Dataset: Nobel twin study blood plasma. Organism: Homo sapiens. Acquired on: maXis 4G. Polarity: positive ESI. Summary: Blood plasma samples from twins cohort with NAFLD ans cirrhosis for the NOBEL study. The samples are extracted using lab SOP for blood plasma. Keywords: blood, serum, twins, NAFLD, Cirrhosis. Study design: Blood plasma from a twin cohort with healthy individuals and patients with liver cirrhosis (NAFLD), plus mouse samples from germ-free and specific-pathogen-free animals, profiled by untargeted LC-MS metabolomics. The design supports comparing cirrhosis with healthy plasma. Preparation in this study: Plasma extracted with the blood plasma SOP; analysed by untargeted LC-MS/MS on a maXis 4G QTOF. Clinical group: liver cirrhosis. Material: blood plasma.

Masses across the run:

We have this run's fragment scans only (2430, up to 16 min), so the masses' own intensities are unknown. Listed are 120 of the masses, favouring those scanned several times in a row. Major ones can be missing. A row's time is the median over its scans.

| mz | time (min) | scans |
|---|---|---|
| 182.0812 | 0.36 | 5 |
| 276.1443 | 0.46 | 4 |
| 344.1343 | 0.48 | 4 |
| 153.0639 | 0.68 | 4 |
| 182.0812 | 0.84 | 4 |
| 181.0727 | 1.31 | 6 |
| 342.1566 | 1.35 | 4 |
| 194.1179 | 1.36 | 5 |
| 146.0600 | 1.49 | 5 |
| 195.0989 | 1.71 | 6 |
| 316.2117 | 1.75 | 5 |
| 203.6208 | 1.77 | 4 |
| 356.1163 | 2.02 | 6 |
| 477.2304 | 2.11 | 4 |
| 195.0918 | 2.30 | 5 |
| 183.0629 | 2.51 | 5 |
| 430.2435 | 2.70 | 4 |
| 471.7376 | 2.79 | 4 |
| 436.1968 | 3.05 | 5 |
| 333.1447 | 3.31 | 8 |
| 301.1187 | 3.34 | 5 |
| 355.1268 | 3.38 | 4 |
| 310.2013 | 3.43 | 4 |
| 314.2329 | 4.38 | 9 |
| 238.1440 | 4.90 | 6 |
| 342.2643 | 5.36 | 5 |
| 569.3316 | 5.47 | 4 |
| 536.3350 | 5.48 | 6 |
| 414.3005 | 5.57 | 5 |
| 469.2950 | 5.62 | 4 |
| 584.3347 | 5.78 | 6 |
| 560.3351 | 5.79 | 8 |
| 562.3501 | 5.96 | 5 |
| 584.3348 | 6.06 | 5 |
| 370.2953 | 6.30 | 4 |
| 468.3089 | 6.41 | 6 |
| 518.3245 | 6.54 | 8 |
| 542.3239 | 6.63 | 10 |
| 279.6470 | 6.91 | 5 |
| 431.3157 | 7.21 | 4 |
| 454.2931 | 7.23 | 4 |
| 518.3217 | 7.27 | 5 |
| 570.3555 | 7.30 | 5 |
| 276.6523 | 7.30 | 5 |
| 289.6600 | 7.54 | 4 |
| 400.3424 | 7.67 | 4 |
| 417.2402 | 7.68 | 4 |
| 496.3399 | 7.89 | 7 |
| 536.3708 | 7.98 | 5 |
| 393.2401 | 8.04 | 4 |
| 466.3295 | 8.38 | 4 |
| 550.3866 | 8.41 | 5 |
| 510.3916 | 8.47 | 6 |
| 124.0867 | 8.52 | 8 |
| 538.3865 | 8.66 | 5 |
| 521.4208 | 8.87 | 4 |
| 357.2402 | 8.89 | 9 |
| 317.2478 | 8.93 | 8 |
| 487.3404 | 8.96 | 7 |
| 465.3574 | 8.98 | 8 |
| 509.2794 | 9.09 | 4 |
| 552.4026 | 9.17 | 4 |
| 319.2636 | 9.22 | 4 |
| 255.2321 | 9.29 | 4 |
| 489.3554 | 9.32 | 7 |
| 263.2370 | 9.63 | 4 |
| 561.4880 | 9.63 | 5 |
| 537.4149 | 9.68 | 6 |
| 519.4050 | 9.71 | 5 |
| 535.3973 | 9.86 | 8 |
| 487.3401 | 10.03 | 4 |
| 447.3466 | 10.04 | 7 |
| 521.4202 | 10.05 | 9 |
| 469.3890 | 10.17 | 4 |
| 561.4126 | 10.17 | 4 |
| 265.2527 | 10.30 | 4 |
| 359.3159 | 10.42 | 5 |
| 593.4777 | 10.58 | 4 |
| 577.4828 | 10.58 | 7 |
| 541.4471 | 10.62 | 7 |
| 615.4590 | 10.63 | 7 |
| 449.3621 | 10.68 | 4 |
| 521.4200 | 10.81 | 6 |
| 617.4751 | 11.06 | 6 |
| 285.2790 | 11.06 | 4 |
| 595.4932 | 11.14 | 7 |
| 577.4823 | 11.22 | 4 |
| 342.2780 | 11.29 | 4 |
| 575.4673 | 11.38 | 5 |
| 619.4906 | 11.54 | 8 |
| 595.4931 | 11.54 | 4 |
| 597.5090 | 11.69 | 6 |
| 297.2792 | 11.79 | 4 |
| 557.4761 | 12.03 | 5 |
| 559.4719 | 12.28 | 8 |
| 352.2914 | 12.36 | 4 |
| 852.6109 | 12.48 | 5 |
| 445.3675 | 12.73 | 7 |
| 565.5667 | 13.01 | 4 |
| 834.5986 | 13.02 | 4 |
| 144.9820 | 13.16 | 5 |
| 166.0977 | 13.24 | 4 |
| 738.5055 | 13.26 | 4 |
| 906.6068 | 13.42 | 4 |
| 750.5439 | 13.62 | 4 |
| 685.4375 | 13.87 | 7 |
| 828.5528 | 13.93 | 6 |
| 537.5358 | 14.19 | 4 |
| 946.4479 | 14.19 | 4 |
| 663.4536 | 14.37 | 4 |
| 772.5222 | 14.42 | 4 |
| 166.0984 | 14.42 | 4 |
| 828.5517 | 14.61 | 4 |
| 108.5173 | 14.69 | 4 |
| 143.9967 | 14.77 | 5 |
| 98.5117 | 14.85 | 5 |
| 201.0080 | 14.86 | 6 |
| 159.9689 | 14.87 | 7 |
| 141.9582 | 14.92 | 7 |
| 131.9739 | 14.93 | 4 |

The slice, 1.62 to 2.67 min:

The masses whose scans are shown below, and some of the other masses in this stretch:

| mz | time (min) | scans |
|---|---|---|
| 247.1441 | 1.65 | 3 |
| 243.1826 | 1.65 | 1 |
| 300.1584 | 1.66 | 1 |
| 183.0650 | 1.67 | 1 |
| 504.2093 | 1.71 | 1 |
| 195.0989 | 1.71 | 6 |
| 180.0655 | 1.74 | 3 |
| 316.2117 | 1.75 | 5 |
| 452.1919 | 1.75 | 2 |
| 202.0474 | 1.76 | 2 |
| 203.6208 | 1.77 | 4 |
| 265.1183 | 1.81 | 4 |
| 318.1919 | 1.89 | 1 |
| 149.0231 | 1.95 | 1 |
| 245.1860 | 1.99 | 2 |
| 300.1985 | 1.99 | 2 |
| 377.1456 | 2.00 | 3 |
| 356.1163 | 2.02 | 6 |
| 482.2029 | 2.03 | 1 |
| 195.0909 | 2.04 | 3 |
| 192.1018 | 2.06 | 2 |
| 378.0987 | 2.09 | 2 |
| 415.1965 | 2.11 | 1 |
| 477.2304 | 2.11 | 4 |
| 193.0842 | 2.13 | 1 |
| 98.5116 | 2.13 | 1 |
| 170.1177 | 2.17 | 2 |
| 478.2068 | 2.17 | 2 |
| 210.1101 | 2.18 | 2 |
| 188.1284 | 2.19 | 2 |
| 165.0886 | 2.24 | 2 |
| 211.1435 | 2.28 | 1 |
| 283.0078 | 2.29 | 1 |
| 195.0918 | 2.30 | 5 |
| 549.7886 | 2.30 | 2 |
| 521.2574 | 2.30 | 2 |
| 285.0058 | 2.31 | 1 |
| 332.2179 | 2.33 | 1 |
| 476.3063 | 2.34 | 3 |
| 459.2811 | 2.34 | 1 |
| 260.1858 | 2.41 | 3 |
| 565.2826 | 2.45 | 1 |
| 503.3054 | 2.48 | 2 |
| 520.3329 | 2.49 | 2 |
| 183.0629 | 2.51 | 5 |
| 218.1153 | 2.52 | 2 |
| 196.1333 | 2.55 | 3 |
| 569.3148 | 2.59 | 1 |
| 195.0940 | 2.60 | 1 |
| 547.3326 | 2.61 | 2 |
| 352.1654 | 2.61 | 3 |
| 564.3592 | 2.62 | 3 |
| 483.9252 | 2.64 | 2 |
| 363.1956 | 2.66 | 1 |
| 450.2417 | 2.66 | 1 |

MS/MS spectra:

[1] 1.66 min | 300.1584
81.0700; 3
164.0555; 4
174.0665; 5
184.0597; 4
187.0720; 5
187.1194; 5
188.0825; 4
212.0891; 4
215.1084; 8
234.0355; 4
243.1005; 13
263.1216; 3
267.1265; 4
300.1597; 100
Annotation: Ion formula probably C18H22NO3+. A better scan would help confirm this.

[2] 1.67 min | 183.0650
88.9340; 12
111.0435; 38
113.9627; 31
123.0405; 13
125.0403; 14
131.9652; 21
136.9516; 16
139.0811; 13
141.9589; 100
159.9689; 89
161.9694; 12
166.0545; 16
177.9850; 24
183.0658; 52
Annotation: Ion formula probably C9H11O4+. The call may need more than this one scan. Much of the strong signal is not assigned to this ion.

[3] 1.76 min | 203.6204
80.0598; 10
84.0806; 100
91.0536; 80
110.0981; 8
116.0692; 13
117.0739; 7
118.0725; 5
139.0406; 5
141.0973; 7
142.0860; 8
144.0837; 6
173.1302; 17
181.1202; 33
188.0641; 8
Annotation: Unknown.

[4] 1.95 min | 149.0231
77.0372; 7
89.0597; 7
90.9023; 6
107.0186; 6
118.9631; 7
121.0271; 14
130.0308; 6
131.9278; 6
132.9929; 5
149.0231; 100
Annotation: Ion formula probably C8H5O3+. Possibly formed in the source.

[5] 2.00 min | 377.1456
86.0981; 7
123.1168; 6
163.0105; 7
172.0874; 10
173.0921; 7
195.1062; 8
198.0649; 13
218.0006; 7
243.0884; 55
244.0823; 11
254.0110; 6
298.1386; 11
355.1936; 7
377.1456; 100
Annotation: [M+H]+ of C17H20N4O6; best candidate, uncertain: Riboflavin, Cc1cc2nc3c(=O)[nH]c(=O)nc-3n(CC(O)C(O)C(O)CO)c2cc1C. Class: Pteridines and derivatives.
Annotated peaks:
123.1168: C9H15+
173.0921: C7H13N2O3+
198.0649: C11H8N3O+
243.0884: C14H13NO3+•
377.1456: precursor
Candidates for C17H20N4O6 [M+H]+, with the chance of each:
Riboflavin, Cc1cc2nc3c(=O)[nH]c(=O)nc-3n(CC(O)C(O)C(O)CO)c2cc1C: 56%
Cc1ccc2c(nc3c(=O)[nH]c(=O)nc-3n2CC(O)C(O)C(O)CO)c1C: 10%
other: 34%

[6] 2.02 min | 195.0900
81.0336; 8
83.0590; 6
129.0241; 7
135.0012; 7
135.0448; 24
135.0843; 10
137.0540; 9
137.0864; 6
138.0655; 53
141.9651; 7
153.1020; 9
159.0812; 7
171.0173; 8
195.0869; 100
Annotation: No confident match or formula.

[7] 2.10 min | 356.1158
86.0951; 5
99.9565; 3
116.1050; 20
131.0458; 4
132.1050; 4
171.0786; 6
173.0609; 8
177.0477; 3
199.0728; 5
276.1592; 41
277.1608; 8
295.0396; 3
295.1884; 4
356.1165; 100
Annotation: [M+H]+ of C16H21NO6S, probably 4-Hydroxypropanolol-sulfate, CC(C)NCC(O)COc1ccc(OS(=O)(=O)O)c2ccccc12.

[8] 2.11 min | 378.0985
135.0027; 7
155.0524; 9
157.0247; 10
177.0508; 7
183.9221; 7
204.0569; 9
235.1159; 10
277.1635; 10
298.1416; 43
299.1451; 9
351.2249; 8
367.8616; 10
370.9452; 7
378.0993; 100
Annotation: Comes out with scan 7, and the two masses fit one molecule, C16H21NO6S, as [M+H]+ there and [M+Na]+ here. The ion is then C16H21NNaO6S+.

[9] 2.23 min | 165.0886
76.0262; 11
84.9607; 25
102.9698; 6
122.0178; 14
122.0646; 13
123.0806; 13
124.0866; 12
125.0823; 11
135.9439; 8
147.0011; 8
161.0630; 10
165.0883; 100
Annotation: The ion is C8H14NaO2+. This ion alone may not settle the call.

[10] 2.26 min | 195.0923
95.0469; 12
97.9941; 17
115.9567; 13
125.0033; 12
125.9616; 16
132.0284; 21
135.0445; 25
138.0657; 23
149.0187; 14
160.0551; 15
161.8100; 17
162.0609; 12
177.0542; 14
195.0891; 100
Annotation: Neutral losses: H2O + NH3 to 160.0551.

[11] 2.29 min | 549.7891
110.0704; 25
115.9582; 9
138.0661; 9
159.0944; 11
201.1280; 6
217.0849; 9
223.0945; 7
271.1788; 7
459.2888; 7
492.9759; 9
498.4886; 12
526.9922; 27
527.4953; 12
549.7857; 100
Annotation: Small ions: 138.0661 C6H8N3O+, 110.0704 C5H8N3+. Possible markers: 110.0704 (histidine immonium).

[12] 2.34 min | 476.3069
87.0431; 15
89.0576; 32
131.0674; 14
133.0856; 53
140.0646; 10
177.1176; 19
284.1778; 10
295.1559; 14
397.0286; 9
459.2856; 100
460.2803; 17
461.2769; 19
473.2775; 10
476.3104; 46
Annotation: Ion formula probably C20H46NO11+.

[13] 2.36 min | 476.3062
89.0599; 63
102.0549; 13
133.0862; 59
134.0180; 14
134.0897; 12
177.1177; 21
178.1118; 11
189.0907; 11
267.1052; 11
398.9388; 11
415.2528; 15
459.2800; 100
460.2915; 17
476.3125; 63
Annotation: Small ions: 102.0549 C4H8NO2+, 89.0599 C4H9O2+. Possible markers: 89.0599 (polyethylene glycol unit).

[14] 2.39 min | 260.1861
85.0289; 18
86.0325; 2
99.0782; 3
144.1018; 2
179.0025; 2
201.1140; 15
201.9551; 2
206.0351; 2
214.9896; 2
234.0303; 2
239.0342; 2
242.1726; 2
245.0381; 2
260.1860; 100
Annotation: The ion is C13H26NO4+.

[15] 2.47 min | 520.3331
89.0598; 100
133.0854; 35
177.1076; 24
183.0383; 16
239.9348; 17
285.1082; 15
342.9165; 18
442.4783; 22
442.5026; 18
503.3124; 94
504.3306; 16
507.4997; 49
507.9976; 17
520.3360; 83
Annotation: Small ions: 133.0854 C6H13O3+, 89.0598 C4H9O2+. Possible markers: 133.0854 (polyethylene glycol unit), 89.0598 (polyethylene glycol unit).

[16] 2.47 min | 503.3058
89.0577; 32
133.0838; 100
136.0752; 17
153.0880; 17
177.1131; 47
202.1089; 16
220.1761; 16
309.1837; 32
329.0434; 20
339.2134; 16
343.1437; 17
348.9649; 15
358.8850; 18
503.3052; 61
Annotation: Ion formula probably C22H47O12+. Much of the strong signal is not assigned to this ion.

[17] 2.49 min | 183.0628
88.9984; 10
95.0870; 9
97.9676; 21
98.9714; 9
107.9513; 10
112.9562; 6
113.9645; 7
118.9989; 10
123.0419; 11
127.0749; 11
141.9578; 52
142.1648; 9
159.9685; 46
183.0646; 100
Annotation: Likely inorganic or metal-containing ion. A better scan would help confirm this.

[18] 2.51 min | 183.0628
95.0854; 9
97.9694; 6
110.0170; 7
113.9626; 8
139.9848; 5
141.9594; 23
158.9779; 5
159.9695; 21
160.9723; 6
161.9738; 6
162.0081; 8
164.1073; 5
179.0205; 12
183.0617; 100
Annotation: Ion formula probably C7H12NaO4+.

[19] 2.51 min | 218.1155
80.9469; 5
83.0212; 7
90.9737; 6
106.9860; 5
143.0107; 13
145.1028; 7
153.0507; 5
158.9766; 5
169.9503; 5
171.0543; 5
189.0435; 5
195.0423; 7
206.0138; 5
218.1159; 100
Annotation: Ion formula probably C11H17NNaO2+. This ion alone may not settle the call.

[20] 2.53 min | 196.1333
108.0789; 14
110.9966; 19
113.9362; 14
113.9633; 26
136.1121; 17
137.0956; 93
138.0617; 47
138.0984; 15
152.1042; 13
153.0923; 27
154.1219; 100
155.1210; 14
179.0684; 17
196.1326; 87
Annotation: The ion is C11H18NO2+.

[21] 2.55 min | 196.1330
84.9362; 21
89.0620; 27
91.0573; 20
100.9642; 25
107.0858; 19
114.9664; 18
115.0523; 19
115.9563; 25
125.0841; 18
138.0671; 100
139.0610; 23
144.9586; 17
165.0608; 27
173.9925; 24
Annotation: The ion is C11H18NO2+.

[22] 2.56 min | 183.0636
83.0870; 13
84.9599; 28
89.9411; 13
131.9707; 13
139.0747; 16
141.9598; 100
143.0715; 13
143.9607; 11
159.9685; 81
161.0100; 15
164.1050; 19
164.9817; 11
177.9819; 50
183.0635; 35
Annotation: Likely inorganic or metal-containing ion. A better scan would help confirm this.

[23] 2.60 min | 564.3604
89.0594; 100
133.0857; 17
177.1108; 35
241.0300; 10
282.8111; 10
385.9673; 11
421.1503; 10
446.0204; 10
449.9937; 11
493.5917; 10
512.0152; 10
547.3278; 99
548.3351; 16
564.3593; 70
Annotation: The ion is C24H54NO13+. A better scan would help confirm this.

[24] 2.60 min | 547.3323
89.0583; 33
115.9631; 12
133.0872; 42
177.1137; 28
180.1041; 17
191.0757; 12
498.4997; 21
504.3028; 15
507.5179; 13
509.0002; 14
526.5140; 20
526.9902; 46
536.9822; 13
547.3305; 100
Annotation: Ion formula probably C24H51O13+. A better scan would help confirm this. Much of the strong signal is not assigned to this ion.

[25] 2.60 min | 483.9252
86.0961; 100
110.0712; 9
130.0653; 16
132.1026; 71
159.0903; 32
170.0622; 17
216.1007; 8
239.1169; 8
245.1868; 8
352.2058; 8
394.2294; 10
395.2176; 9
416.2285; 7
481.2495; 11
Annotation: Small ions: 130.0653 C9H8N+, 110.0712 C5H8N3+, 86.0961 C5H12N+. Possible markers: 130.0653 (indole methylene), 86.0961 (leucine or isoleucine immonium).

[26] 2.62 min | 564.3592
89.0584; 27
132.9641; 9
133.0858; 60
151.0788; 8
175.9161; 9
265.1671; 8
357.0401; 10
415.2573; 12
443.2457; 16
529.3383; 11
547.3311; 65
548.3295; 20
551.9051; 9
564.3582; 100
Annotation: [M+NH4]+ of C24H50O13, probably dodecaethylene glycol, OCCOCCOCCOCCOCCOCCOCCOCCOCCOCCOCCOCCO.

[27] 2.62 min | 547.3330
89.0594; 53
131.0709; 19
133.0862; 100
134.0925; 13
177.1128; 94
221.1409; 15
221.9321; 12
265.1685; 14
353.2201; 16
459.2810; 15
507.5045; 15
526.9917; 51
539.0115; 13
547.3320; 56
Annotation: Appears at about the same time as scan 26, and together they fit one molecule, C24H50O13, as [M+NH4]+ there and [M+H]+ here. [M+H]+ of C24H50O13, probably dodecaethylene glycol, OCCOCCOCCOCCOCCOCCOCCOCCOCCOCCOCCOCCO.

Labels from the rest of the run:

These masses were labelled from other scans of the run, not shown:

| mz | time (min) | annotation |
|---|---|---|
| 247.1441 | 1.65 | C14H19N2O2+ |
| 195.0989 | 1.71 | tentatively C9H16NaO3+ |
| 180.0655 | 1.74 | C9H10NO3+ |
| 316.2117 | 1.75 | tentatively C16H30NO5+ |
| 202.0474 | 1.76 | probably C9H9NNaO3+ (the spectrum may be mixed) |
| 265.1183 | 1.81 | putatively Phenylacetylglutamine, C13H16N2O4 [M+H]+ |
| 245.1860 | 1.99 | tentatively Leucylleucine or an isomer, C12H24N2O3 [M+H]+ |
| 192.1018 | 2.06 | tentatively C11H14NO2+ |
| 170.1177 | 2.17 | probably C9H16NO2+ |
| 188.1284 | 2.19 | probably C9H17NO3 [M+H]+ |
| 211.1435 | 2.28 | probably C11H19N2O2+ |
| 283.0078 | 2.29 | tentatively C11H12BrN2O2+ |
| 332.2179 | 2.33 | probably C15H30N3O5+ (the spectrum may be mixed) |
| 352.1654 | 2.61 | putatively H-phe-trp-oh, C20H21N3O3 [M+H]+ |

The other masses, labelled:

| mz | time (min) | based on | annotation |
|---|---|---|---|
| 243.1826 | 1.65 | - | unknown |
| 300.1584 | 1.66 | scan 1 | tentatively C18H22NO3+ |
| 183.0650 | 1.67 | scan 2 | tentatively C9H11O4+ (the spectrum may be mixed) |
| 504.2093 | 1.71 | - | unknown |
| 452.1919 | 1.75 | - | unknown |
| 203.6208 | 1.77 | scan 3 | unknown |
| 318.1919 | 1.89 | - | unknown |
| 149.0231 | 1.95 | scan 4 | tentatively C8H5O3+ |
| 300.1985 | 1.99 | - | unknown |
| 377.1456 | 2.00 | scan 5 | tentatively Riboflavin, C17H20N4O6 [M+H]+ |
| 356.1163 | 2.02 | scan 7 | likely 4-Hydroxypropanolol-sulfate, C16H21NO6S [M+H]+ |
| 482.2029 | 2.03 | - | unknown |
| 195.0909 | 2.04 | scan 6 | unknown |
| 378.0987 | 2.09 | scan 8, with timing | probably [M+Na]+ of the molecule that gives 356.1163 (likely 4-Hydroxypropanolol-sulfate) |
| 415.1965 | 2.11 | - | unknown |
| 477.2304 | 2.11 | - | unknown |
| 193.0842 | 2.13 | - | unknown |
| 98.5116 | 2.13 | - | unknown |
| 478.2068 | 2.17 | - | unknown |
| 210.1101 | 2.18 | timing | probably [M+Na]+ of the molecule that gives 188.1284 (C9H17NO3) |
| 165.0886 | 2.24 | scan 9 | probably C8H14NaO2+ |
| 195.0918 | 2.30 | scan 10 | unknown |
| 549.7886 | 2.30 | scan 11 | unknown |
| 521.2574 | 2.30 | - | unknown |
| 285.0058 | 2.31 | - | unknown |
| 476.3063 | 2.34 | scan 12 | tentatively C20H46NO11+, in a PEG-type series, so probably a contaminant |
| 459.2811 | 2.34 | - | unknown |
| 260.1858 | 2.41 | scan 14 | probably C13H26NO4+ |
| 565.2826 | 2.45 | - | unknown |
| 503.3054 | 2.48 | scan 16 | tentatively C22H47O12+ (the spectrum may be mixed) |
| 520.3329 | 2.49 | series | likely an ethoxylated polymer, in a series 44.026 Da apart in neutral mass |
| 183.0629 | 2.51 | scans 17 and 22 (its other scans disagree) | probably an inorganic or metal-containing ion |
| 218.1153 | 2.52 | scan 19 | tentatively C11H17NNaO2+ |
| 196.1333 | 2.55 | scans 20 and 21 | probably C11H18NO2+ |
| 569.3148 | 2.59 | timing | probably [M+Na]+ of the molecule that gives 547.3326 (likely dodecaethylene glycol), usually a lab contaminant |
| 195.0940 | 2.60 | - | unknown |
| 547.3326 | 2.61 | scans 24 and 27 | likely dodecaethylene glycol, C24H50O13 [M+H]+, usually a lab contaminant |
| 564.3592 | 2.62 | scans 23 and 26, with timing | probably [M+NH4]+ of the molecule that gives 547.3326 (likely dodecaethylene glycol), usually a lab contaminant |
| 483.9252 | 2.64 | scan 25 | unknown |
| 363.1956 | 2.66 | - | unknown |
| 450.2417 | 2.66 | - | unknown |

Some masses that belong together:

- At 2.02 min, 2 masses probably come from one molecule, likely 4-Hydroxypropanolol-sulfate (C16H21NO6S): 356.1163 [M+H]+ and 378.0987 [M+Na]+.
- At 2.19 min, 2 masses probably come from one molecule, C9H17NO3: 188.1284 [M+H]+ and 210.1101 [M+Na]+.
- At 2.61 min, 3 masses probably come from one molecule, likely dodecaethylene glycol (C24H50O13), usually a lab contaminant: 547.3326 [M+H]+, 569.3148 [M+Na]+ and 564.3592 [M+NH4]+.